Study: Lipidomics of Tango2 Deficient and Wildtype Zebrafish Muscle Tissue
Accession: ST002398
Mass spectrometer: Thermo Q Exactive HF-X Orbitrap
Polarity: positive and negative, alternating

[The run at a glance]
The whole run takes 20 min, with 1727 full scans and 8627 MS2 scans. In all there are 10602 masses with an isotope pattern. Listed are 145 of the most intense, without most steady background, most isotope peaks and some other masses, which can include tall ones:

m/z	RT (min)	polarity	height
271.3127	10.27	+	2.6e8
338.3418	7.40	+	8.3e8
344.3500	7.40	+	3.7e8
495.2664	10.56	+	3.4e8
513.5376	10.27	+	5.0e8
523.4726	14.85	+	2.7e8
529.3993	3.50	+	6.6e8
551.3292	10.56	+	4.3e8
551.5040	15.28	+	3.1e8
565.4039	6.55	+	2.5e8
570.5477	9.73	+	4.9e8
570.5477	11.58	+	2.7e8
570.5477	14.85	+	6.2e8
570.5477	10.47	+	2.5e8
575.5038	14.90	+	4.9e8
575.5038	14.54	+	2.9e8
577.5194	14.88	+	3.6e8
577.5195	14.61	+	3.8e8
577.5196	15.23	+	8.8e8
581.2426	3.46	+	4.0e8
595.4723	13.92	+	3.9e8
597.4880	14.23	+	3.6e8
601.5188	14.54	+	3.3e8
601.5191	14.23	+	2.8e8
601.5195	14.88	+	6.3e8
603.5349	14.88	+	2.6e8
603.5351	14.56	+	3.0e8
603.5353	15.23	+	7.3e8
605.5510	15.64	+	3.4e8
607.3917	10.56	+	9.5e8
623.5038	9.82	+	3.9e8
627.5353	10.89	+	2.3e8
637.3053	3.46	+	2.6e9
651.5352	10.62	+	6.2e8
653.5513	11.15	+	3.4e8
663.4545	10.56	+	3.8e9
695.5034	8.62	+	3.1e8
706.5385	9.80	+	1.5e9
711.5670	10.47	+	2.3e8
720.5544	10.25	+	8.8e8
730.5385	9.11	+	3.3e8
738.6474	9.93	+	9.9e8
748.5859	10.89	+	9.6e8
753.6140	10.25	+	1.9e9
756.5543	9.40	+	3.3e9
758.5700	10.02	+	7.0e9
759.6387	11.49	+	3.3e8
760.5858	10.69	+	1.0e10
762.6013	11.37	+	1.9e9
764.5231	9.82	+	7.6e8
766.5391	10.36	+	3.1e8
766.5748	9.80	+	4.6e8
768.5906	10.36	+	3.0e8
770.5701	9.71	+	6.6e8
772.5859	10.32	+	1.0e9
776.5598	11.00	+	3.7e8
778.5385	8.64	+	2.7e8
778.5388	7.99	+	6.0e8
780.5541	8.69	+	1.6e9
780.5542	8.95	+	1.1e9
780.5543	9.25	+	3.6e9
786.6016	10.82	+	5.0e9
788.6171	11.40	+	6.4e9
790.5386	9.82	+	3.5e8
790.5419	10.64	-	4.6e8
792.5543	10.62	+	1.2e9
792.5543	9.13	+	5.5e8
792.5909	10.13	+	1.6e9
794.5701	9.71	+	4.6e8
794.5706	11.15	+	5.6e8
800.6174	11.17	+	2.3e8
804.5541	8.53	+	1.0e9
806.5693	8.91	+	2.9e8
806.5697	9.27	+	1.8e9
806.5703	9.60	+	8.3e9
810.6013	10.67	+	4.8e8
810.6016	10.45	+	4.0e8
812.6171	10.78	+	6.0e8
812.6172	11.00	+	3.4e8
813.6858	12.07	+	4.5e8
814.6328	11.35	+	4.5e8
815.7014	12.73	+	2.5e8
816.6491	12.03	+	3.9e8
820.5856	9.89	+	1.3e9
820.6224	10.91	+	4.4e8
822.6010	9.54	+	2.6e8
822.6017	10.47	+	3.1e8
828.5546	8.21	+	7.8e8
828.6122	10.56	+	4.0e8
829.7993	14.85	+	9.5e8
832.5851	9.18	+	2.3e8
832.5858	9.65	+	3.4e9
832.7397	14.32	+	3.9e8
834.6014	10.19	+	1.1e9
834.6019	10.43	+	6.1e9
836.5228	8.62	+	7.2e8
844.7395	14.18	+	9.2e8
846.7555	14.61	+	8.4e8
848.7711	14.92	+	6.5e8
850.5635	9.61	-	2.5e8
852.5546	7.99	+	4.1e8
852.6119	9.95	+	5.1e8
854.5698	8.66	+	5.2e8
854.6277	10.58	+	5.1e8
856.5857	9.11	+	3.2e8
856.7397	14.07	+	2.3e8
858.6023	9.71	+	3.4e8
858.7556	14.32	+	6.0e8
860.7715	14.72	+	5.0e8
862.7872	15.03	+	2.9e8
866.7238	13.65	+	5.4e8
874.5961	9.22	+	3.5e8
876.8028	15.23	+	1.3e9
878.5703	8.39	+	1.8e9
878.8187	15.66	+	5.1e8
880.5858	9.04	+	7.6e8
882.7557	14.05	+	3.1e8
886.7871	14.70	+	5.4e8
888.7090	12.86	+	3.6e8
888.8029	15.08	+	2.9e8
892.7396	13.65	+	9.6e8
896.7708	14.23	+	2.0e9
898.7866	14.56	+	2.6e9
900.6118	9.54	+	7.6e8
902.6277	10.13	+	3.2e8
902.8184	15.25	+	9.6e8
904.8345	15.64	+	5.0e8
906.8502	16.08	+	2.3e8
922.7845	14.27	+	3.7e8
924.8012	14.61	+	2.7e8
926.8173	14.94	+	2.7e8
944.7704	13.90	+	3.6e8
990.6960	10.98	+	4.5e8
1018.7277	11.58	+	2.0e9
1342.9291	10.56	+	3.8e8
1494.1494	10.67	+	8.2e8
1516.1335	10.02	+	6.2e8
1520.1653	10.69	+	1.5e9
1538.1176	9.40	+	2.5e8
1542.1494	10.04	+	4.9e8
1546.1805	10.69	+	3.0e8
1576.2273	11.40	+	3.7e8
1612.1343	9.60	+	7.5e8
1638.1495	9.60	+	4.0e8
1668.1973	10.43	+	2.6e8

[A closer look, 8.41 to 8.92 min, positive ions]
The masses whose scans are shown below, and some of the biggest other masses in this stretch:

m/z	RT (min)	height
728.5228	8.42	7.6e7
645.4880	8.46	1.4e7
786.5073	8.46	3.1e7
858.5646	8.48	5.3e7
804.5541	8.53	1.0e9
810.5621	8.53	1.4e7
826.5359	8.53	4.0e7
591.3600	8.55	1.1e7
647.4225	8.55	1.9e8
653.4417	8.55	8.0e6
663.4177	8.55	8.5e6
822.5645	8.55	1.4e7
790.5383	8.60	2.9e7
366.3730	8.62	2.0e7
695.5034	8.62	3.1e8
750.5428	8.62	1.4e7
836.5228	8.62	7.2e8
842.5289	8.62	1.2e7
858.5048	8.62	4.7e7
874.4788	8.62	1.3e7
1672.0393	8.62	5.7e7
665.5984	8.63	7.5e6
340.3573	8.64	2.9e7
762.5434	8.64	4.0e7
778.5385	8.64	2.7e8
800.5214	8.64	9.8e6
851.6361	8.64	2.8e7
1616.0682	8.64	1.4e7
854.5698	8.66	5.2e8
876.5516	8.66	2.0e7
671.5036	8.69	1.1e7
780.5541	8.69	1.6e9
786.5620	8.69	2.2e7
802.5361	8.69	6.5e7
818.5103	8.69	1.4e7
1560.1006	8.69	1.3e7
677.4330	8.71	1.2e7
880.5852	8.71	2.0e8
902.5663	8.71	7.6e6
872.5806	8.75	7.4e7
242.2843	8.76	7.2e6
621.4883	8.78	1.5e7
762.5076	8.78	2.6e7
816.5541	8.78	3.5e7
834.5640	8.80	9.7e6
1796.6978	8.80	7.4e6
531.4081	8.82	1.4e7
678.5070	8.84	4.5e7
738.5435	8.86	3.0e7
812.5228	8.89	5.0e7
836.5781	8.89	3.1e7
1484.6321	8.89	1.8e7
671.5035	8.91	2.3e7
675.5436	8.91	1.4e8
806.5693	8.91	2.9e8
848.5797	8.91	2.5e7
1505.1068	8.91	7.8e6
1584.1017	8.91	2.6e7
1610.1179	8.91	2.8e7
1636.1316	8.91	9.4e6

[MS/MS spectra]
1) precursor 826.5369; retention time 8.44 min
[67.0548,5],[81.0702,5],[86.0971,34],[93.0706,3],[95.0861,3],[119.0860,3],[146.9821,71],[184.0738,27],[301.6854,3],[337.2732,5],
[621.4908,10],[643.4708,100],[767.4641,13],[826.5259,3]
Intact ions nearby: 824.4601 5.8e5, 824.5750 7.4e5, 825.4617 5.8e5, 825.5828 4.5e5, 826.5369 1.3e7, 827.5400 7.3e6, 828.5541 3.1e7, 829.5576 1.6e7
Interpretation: C46H78NNaO8P+; most likely C46H78NO8P as [M+Na]+. No structure assigned. Confidence 0.81.
Assigned peaks:
  767.4641 = C43H69NaO8P+ loss of C3H9N
  337.2732 = C19H38NaO3+
  146.9821 = C2H5NaO4P+
  86.0971 = C5H12N+
  81.0702 = C6H9+
  67.0548 = C5H7+

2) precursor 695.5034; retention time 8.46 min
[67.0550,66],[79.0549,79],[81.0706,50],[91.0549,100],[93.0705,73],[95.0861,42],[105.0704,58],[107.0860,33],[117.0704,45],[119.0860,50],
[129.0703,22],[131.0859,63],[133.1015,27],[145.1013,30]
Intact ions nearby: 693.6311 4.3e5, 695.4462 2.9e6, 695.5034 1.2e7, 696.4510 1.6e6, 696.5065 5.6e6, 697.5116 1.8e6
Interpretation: Candidate ion formulas, none certain: C40H72O7P+ 0.54; C47H67O4+ 0.42. The first would be C40H71O7P as [M+H]+. Assuming C40H72O7P+: fragment formulas: 145.1013 C11H13+, 133.1015 C10H13+, 131.0859 C10H11+, 129.0703 C10H9+, 119.0860 C9H11+, 117.0704 C9H9+, 107.0860 C8H11+, 105.0704 C8H9+, 95.0861 C7H11+, 93.0705 C7H9+, 91.0549 C7H7+, 81.0706 C6H9+, 79.0549 C6H7+, 67.0550 C5H7+. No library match.

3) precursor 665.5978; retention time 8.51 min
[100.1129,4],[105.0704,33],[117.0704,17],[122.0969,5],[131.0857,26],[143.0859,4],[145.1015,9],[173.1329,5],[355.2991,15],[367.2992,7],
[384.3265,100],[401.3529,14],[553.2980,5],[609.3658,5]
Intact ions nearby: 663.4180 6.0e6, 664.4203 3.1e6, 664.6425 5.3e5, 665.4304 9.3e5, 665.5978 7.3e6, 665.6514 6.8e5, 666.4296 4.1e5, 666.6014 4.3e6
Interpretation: Ion formula probably C44H77N2O2+. Confidence 0.53.
Structure candidates for C44H76N2O2 [M+H]+, most likely first:
  0.10 CCCCCCCCC=CCCCCCCCC(=O)NCc1cccc(CNC(=O)CCCCCCCC=CCCCCCCCC)c1
  0.05 CCCCCCCCC=CCCCCCCCC(=O)NCc1ccc(CNC(=O)CCCCCCCC=CCCCCCCCC)cc1
  0.85 none of these
Assigned peaks:
  401.3529 = C26H45N2O+
  384.3265 = C26H42NO+
  367.2992 = C26H39O+
  173.1329 = C13H17+
  145.1015 = C11H13+
  143.0859 = C11H11+
  131.0857 = C10H11+
  122.0969 = C8H12N+
  117.0704 = C9H9+
  105.0704 = C8H9+
  100.1129 = C6H14N+

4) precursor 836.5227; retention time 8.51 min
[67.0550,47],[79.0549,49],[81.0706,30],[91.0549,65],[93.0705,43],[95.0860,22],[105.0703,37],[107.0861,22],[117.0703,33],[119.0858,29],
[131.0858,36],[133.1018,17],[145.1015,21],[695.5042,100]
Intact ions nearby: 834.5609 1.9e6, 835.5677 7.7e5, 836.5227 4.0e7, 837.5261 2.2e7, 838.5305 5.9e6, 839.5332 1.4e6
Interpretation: Ion formula C49H75NO8P+; adduct and structure open. Confidence 1.00.
Assigned peaks:
  145.1015 = C11H13+
  133.1018 = C10H13+
  131.0858 = C10H11+
  119.0858 = C9H11+
  117.0703 = C9H9+
  107.0861 = C8H11+
  105.0703 = C8H9+
  95.0860 = C7H11+
  93.0705 = C7H9+
  91.0549 = C7H7+
  81.0706 = C6H9+
  79.0549 = C6H7+
  67.0550 = C5H7+

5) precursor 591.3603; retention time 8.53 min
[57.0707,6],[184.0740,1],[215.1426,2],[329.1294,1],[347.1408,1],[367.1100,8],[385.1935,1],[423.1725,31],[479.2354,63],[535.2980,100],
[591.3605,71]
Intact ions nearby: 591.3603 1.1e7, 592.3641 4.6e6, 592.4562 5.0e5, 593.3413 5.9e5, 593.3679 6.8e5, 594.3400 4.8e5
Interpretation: Neutral losses: C4H8 to 535.2980. Fragments with one fitting formula: 57.0707 C4H9+. No confident formula. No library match.

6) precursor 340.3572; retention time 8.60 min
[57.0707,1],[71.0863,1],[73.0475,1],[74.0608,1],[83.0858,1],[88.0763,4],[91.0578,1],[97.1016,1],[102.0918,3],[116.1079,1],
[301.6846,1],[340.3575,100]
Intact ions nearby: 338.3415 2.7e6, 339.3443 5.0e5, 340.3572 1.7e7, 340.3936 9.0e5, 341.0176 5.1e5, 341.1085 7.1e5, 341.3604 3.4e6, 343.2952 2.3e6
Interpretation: [M+H]+ of C22H45NO; a weak lead is Docosanamide, CCCCCCCCCCCCCCCCCCCCCC(N)=O or something close to it. Confidence 0.62.
Assigned peaks:
  340.3575 = C22H46NO+ precursor
  116.1079 = C6H14NO+
  102.0918 = C5H12NO+
  97.1016 = C7H13+
  88.0763 = C4H10NO+
  83.0858 = C6H11+
  74.0608 = C3H8NO+
  71.0863 = C5H11+
  57.0707 = C4H9+

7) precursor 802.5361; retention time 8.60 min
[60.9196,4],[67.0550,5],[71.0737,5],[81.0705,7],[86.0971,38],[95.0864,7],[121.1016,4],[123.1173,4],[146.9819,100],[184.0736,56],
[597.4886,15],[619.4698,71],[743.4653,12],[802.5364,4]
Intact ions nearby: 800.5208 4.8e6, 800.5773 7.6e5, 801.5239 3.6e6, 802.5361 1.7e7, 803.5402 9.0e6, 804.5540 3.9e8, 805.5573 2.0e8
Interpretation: Ion formula C44H78NNaO8P+; adduct and structure open. Confidence 0.97.
Assigned peaks:
  802.5364 = C44H78NNaO8P+ precursor
  743.4653 = C41H69NaO8P+ loss of C3H9N
  146.9819 = C2H5NaO4P+
  95.0864 = C7H11+
  86.0971 = C5H12N+
  81.0705 = C6H9+
  67.0550 = C5H7+

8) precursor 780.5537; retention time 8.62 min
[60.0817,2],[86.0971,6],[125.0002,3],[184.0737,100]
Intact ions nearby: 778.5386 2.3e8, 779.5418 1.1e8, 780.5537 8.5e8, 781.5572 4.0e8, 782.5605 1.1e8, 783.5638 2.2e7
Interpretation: Appears at about the same time as scan 7, and the two masses fit one molecule, C44H78NO8P, as [M+Na]+ there and [M+H]+ here. The ion is then C44H79NO8P+.
Assigned peaks:
  184.0737 = C5H15NO4P+
  86.0971 = C5H12N+

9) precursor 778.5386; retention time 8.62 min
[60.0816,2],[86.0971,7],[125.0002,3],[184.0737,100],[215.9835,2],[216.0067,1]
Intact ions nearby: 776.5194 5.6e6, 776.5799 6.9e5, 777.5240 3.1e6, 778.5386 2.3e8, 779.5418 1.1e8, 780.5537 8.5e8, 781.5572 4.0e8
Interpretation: PC 36:6, C44H76NO8P, [M+H]+; phosphatidylcholine by its class-specific fragments.
Assigned peaks:
  184.0737 = C5H15NO4P+
  86.0971 = C5H12N+

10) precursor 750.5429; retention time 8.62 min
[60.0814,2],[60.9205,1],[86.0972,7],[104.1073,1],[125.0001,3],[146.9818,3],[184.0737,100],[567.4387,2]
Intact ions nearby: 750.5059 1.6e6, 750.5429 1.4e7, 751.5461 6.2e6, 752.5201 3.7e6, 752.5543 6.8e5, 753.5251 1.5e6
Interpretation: Ion formula probably C43H77NO7P+.
Assigned peaks:
  184.0737 = C5H15NO4P+
  86.0972 = C5H12N+

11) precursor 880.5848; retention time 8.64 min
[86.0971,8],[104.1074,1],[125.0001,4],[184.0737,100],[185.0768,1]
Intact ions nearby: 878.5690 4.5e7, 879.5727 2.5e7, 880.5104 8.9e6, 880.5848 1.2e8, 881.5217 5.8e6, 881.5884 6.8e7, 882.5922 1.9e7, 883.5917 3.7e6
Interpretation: PC 44:11, C52H82NO8P, [M+H]+; phosphatidylcholine by its class-specific fragments.
Assigned peaks:
  184.0737 = C5H15NO4P+
  86.0971 = C5H12N+

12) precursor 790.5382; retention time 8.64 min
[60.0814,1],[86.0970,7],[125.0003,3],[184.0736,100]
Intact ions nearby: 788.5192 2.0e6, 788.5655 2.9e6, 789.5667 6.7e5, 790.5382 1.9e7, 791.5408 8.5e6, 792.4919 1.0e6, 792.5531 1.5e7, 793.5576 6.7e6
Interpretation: Ion formula probably C45H77NO8P+.
Assigned peaks:
  184.0736 = C5H15NO4P+
  86.0970 = C5H12N+

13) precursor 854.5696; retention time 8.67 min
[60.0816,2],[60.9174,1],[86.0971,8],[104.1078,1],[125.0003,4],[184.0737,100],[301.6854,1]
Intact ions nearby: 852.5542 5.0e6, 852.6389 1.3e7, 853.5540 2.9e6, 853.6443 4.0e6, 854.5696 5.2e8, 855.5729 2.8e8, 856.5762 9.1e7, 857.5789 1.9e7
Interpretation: phosphatidylcholine; PC 42:10; C50H80NO8P; [M+H]+.
Assigned peaks:
  184.0737 = C5H15NO4P+
  86.0971 = C5H12N+

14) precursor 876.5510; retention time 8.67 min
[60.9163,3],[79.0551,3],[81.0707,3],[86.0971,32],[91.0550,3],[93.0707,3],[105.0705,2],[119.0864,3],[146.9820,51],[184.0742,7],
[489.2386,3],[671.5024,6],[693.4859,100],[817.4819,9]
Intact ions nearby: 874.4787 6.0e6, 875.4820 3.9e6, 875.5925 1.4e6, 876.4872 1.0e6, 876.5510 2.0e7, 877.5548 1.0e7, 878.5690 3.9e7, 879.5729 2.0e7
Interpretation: Appears at about the same time as scan 13, and together they fit one molecule, C50H80NO8P, as [M+H]+ there and [M+Na]+ here. Probably PC 42:10, C50H80NO8P, as [M+Na]+. Confidence 0.79.
Assigned peaks:
  817.4819 = C47H71NaO8P+ loss of C3H9N
  146.9820 = C2H5NaO4P+
  86.0971 = C5H12N+

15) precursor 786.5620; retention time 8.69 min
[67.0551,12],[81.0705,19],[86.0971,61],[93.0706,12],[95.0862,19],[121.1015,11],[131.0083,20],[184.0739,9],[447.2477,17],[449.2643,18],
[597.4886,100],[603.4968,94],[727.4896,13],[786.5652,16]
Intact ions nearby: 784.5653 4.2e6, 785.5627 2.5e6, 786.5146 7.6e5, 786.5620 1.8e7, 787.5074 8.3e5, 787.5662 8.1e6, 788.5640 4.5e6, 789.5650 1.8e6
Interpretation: Neutral losses: C3H9N to 727.4896. Fragments with one fitting formula: 121.1015 C9H13+, 95.0862 C7H11+, 93.0706 C7H9+, 86.0971 C5H12N+, 81.0705 C6H9+, 67.0551 C5H7+. No confident formula. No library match.

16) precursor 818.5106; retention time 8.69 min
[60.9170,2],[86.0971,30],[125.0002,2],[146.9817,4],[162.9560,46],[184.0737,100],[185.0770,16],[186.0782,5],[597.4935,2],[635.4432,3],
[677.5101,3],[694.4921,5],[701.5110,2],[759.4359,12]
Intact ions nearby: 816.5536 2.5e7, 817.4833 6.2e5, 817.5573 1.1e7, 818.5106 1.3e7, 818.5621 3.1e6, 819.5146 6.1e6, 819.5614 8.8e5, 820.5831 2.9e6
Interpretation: Elutes with scan 8, and the two masses fit one molecule, C44H78NO8P, as [M+H]+ there and [M+K]+ here. Probably PC 36:5, C44H78NO8P, as [M+K]+. Another ion of the same compound would help confirm this. Confidence 0.90.
Assigned peaks:
  759.4359 = C41H69KO8P+ loss of C3H9N
  162.9560 = C2H5KO4P+
  86.0971 = C5H12N+

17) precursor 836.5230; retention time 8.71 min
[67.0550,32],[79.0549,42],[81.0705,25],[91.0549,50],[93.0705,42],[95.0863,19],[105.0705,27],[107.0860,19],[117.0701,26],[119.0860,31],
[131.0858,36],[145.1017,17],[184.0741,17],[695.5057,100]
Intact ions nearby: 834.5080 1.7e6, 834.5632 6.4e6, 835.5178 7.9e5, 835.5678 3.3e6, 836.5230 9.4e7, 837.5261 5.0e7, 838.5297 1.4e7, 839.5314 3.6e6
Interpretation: Ion formula C49H75NO8P+; adduct and structure open. Confidence 1.00. Likely class: Glycerophospholipids.
Assigned peaks:
  695.5057 = C47H67O4+
  184.0741 = C5H15NO4P+
  145.1017 = C11H13+
  131.0858 = C10H11+
  119.0860 = C9H11+
  117.0701 = C9H9+
  107.0860 = C8H11+
  105.0705 = C8H9+
  95.0863 = C7H11+
  93.0705 = C7H9+
  91.0549 = C7H7+
  81.0705 = C6H9+
  79.0549 = C6H7+
  67.0550 = C5H7+

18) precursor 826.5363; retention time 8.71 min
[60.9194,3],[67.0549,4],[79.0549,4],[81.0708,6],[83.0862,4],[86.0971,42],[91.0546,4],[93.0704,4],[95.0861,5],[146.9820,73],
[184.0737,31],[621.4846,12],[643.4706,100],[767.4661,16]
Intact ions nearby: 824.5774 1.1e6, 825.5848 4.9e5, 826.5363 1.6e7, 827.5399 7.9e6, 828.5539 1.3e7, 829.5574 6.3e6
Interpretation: C46H78NNaO8P+; most likely C46H78NO8P as [M+Na]+. No structure assigned. Confidence 0.81.
Assigned peaks:
  767.4661 = C43H69NaO8P+ loss of C3H9N
  146.9820 = C2H5NaO4P+
  95.0861 = C7H11+
  86.0971 = C5H12N+
  81.0708 = C6H9+
  67.0549 = C5H7+

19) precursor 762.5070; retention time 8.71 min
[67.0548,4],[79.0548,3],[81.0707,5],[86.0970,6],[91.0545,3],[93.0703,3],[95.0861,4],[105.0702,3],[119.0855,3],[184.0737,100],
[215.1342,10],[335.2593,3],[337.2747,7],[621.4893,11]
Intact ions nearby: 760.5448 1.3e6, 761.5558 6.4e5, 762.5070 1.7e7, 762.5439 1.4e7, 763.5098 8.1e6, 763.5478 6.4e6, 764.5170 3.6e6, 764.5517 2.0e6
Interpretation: Ion formula C43H73NO8P+; adduct and structure open. Confidence 0.97.
Assigned peaks:
  621.4893 = C41H65O4+
  337.2747 = C21H37O3+
  184.0737 = C5H15NO4P+
  95.0861 = C7H11+
  86.0970 = C5H12N+
  81.0707 = C6H9+
  67.0548 = C5H7+

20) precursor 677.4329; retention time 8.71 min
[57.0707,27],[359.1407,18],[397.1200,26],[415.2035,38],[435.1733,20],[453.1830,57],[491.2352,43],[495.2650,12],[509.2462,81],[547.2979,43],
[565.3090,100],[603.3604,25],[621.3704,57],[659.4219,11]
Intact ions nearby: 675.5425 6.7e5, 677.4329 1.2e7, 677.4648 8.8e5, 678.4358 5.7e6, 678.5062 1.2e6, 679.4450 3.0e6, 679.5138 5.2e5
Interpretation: Ion formula probably C42H62O5P+. Confidence 0.51.
Assigned peaks:
  659.4219 = C42H60O4P+ loss of H2O
  621.3704 = C38H54O5P+ loss of C4H8
  603.3604 = C38H52O4P+ loss of C4H10O
  565.3090 = C34H46O5P+
  547.2979 = C34H44O4P+
  509.2462 = C30H38O5P+
  491.2352 = C30H36O4P+
  453.1830 = C26H30O5P+
  435.1733 = C26H28O4P+
  415.2035 = C24H32O4P+
  397.1200 = C22H22O5P+
  359.1407 = C20H24O4P+
  57.0707 = C4H9+

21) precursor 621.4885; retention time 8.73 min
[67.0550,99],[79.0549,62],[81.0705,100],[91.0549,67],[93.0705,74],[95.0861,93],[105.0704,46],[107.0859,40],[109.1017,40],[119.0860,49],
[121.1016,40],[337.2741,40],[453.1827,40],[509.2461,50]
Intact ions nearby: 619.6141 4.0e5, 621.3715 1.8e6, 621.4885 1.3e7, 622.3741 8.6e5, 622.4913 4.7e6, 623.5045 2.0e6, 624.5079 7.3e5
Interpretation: Ion formula probably C41H65O4+.
Assigned peaks:
  337.2741 = C21H37O3+
  121.1016 = C9H13+
  119.0860 = C9H11+
  109.1017 = C8H13+
  107.0859 = C8H11+
  105.0704 = C8H9+
  95.0861 = C7H11+
  93.0705 = C7H9+
  91.0549 = C7H7+
  81.0705 = C6H9+
  79.0549 = C6H7+
  67.0550 = C5H7+

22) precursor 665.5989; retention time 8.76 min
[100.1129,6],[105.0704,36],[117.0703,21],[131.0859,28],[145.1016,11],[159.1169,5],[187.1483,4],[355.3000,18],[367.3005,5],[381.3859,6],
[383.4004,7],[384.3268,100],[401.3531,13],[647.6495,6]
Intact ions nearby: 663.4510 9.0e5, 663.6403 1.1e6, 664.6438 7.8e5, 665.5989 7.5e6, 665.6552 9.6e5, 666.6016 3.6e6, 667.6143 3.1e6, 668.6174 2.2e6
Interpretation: Ion formula probably C44H77N2O2+. Confidence 0.53.
Structure candidates for C44H76N2O2 [M+H]+, most likely first:
  0.10 CCCCCCCCC=CCCCCCCCC(=O)NCc1cccc(CNC(=O)CCCCCCCC=CCCCCCCCC)c1
  0.05 CCCCCCCCC=CCCCCCCCC(=O)NCc1ccc(CNC(=O)CCCCCCCC=CCCCCCCCC)cc1
  0.85 none of these
Assigned peaks:
  401.3531 = C26H45N2O+
  384.3268 = C26H42NO+
  383.4004 = C24H51N2O+
  381.3859 = C24H49N2O+
  367.3005 = C26H39O+
  355.3000 = C25H39O+
  187.1483 = C14H19+
  159.1169 = C12H15+
  145.1016 = C11H13+
  131.0859 = C10H11+
  117.0703 = C9H9+
  105.0704 = C8H9+
  100.1129 = C6H14N+

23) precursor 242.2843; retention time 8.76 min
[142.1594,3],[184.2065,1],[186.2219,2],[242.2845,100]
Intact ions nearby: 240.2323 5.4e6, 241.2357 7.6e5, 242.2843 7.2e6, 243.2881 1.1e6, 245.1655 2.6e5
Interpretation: [M]+ of C16H36N; best candidate, uncertain: Tetrabutylammonium, CCCC[N+](CCCC)(CCCC)CCCC. Confidence 0.54.
Structure candidates for C16H36N [M]+, most likely first:
  0.54 Tetrabutylammonium, CCCC[N+](CCCC)(CCCC)CCCC
  0.46 none of these
Assigned peaks:
  242.2845 = C16H36N+ precursor
  186.2219 = C12H28N+ loss of C4H8
  184.2065 = C12H26N+ loss of C4H10
  142.1594 = C9H20N+

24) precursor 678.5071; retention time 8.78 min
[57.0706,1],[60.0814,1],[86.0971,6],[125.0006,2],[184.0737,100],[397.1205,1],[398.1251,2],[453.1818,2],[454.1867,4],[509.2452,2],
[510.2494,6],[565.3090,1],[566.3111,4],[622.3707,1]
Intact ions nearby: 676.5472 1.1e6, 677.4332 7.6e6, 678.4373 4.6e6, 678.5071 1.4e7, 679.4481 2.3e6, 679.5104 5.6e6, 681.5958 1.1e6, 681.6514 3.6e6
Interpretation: [M+H]+ of PC 28:0, C36H72NO8P (rule-based lipid annotation).
Assigned peaks:
  184.0737 = C5H15NO4P+
  86.0971 = C5H12N+

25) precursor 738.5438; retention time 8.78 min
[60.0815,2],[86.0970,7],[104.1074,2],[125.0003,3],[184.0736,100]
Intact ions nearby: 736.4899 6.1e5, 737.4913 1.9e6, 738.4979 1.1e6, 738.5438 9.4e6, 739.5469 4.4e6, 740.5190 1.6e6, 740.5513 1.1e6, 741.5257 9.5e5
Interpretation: Lipid: PC O-34:5 (C42H76NO7P, [M+H]+).
Assigned peaks:
  184.0736 = C5H15NO4P+
  86.0970 = C5H12N+

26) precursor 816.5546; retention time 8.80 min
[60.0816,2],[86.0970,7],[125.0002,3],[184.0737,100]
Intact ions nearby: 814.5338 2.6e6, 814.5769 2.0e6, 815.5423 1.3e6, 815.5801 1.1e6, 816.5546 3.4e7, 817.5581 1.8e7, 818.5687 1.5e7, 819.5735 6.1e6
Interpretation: Ion formula probably C47H79NO8P+.
Assigned peaks:
  184.0737 = C5H15NO4P+
  86.0970 = C5H12N+

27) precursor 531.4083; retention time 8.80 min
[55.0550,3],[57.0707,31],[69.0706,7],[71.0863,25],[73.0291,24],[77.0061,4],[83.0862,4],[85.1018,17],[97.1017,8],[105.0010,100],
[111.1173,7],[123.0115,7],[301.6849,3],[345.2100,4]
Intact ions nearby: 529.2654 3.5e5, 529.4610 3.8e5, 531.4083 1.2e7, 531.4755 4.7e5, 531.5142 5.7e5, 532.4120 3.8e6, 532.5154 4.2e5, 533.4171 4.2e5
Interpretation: [M+H]+ of C30H58O5S; probably CCCCCCCCCCCCOC(=O)CCSCCC(=O)OCCCCCCC(O)CCCCC or a near isomer. Confidence 0.87.
Assigned peaks:
  123.0115 = C3H7O3S+
  111.1173 = C8H15+
  105.0010 = C3H5O2S+
  97.1017 = C7H13+
  85.1018 = C6H13+
  73.0291 = C3H5O2+
  71.0863 = C5H11+
  69.0706 = C5H9+
  57.0707 = C4H9+

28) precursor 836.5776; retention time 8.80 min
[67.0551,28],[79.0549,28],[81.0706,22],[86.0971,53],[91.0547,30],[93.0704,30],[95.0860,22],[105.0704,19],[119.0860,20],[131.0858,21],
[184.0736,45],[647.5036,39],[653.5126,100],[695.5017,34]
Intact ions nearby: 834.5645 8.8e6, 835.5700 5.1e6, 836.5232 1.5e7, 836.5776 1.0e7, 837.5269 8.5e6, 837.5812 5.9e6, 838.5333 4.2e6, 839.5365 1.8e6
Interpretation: Ion formula probably C47H83NO9P+. The spectrum may be mixed.
Assigned peaks:
  695.5017 = C40H72O7P+
  653.5126 = C35H74O8P+
  647.5036 = C36H72O7P+
  184.0736 = C5H15NO4P+
  131.0858 = C10H11+
  119.0860 = C9H11+
  105.0704 = C8H9+
  95.0860 = C7H11+
  93.0704 = C7H9+
  91.0547 = C7H7+
  86.0971 = C5H12N+
  81.0706 = C6H9+
  79.0549 = C6H7+
  67.0551 = C5H7+

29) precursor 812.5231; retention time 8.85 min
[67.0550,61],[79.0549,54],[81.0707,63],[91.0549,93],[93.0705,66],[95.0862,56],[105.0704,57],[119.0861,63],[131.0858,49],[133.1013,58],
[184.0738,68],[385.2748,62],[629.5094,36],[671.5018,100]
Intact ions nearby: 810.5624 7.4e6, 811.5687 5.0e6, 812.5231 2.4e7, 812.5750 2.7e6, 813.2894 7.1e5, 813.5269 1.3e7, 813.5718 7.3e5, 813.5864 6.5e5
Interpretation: Ion formula C47H75NO8P+; adduct and structure open. Confidence 1.00.
Assigned peaks:
  629.5094 = C40H70O3P+
  184.0738 = C5H15NO4P+
  133.1013 = C10H13+
  131.0858 = C10H11+
  119.0861 = C9H11+
  105.0704 = C8H9+
  95.0862 = C7H11+
  93.0705 = C7H9+
  91.0549 = C7H7+
  81.0707 = C6H9+
  79.0549 = C6H7+
  67.0550 = C5H7+

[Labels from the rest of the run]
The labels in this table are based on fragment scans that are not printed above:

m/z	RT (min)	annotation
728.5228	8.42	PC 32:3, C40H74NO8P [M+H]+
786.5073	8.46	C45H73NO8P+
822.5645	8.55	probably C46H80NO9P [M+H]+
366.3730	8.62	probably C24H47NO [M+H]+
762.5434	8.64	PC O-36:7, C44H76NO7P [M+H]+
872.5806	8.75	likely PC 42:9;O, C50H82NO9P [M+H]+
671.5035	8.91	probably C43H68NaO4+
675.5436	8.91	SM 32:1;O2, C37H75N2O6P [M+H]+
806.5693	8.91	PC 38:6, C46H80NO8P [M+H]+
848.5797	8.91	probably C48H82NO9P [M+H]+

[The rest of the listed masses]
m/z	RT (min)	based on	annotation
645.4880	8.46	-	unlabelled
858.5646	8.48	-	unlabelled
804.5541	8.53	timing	probably [M+H]+ of the molecule that gives 826.5359 (C46H78NO8P)
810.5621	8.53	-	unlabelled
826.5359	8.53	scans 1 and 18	probably C46H78NO8P [M+Na]+
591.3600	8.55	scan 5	unlabelled
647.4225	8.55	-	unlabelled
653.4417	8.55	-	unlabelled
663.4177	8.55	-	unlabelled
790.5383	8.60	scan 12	tentatively C45H77NO8P+
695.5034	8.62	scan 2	unlabelled
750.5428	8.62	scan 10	tentatively C43H77NO7P+
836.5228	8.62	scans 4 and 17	C49H75NO8P+, which with 858.5048, 874.4788 and 1672.0393 fits [M+H]+ of C49H74NO8P
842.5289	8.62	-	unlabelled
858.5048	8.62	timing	probably [M+Na]+ of the molecule that gives 836.5228 (C49H74NO8P)
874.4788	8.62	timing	probably [M+K]+ of the molecule that gives 836.5228 (C49H74NO8P)
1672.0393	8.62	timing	probably [2M+H]+ of the molecule that gives 836.5228 (C49H74NO8P)
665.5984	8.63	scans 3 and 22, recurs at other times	tentatively C44H77N2O2+ (perhaps background, or a peak's tail)
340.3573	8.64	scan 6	tentatively Docosanamide or an isomer, C22H45NO [M+H]+, usually a lab contaminant
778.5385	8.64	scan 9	PC 36:6, C44H76NO8P [M+H]+
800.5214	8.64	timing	probably [M+Na]+ of the molecule that gives 778.5385 (PC 36:6)
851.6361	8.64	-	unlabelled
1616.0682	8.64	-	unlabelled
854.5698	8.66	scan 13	PC 42:10, C50H80NO8P [M+H]+
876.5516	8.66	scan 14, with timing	probably [M+Na]+ of the molecule that gives 854.5698 (PC 42:10)
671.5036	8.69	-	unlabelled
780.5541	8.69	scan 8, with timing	probably [M+H]+ of the molecule that gives 818.5103 (likely PC 36:5)
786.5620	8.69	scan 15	unlabelled
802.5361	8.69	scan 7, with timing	probably [M+Na]+ of the molecule that gives 818.5103 (likely PC 36:5)
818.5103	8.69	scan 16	likely PC 36:5, C44H78NO8P [M+K]+
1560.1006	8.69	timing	probably [2M+H]+ of the molecule that gives 818.5103 (likely PC 36:5)
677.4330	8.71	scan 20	tentatively C42H62O5P+
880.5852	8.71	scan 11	PC 44:11, C52H82NO8P [M+H]+
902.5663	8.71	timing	probably [M+Na]+ of the molecule that gives 880.5852 (PC 44:11)
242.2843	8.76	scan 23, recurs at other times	tentatively Tetrabutylammonium, C16H36N [M]+, usually a lab contaminant (perhaps background, or a peak's tail)
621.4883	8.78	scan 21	tentatively C41H65O4+
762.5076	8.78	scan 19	C43H73NO8P+
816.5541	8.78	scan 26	tentatively C47H79NO8P+
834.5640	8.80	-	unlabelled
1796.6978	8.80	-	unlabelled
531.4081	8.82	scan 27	likely CCCCCCCCCCCCOC(=O)CCSCCC(=O)OCCCCCCC(O)CCCCC or an isomer, C30H58O5S [M+H]+, usually a lab contaminant
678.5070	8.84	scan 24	PC 28:0, C36H72NO8P [M+H]+
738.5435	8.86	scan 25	PC O-34:5, C42H76NO7P [M+H]+
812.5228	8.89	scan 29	C47H75NO8P+
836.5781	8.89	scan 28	tentatively C47H83NO9P+ (the spectrum may be mixed)
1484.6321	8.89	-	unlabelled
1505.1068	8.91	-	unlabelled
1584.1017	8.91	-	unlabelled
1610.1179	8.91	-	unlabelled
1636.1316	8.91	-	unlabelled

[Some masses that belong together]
- At 8.53 min, 2 masses probably come from one molecule, C46H78NO8P: 826.5359 [M+Na]+ and 804.5541 [M+H]+.
- At 8.62 min, 4 masses probably come from one molecule, C49H74NO8P: 836.5228 [M+H]+, 858.5048 [M+Na]+, 874.4788 [M+K]+ and 1672.0393 [2M+H]+.
- At 8.64 min, 2 masses probably come from one molecule, PC 36:6 (C44H76NO8P): 778.5385 [M+H]+ and 800.5214 [M+Na]+.
- At 8.66 min, 2 masses probably come from one molecule, PC 42:10 (C50H80NO8P): 854.5698 [M+H]+ and 876.5516 [M+Na]+.
- At 8.69 min, 4 masses probably come from one molecule, likely PC 36:5 (C44H78NO8P): 818.5103 [M+K]+, 780.5541 [M+H]+, 802.5361 [M+Na]+ and 1560.1006 [2M+H]+.
- At 8.71 min, 2 masses probably come from one molecule, PC 44:11 (C52H82NO8P): 880.5852 [M+H]+ and 902.5663 [M+Na]+.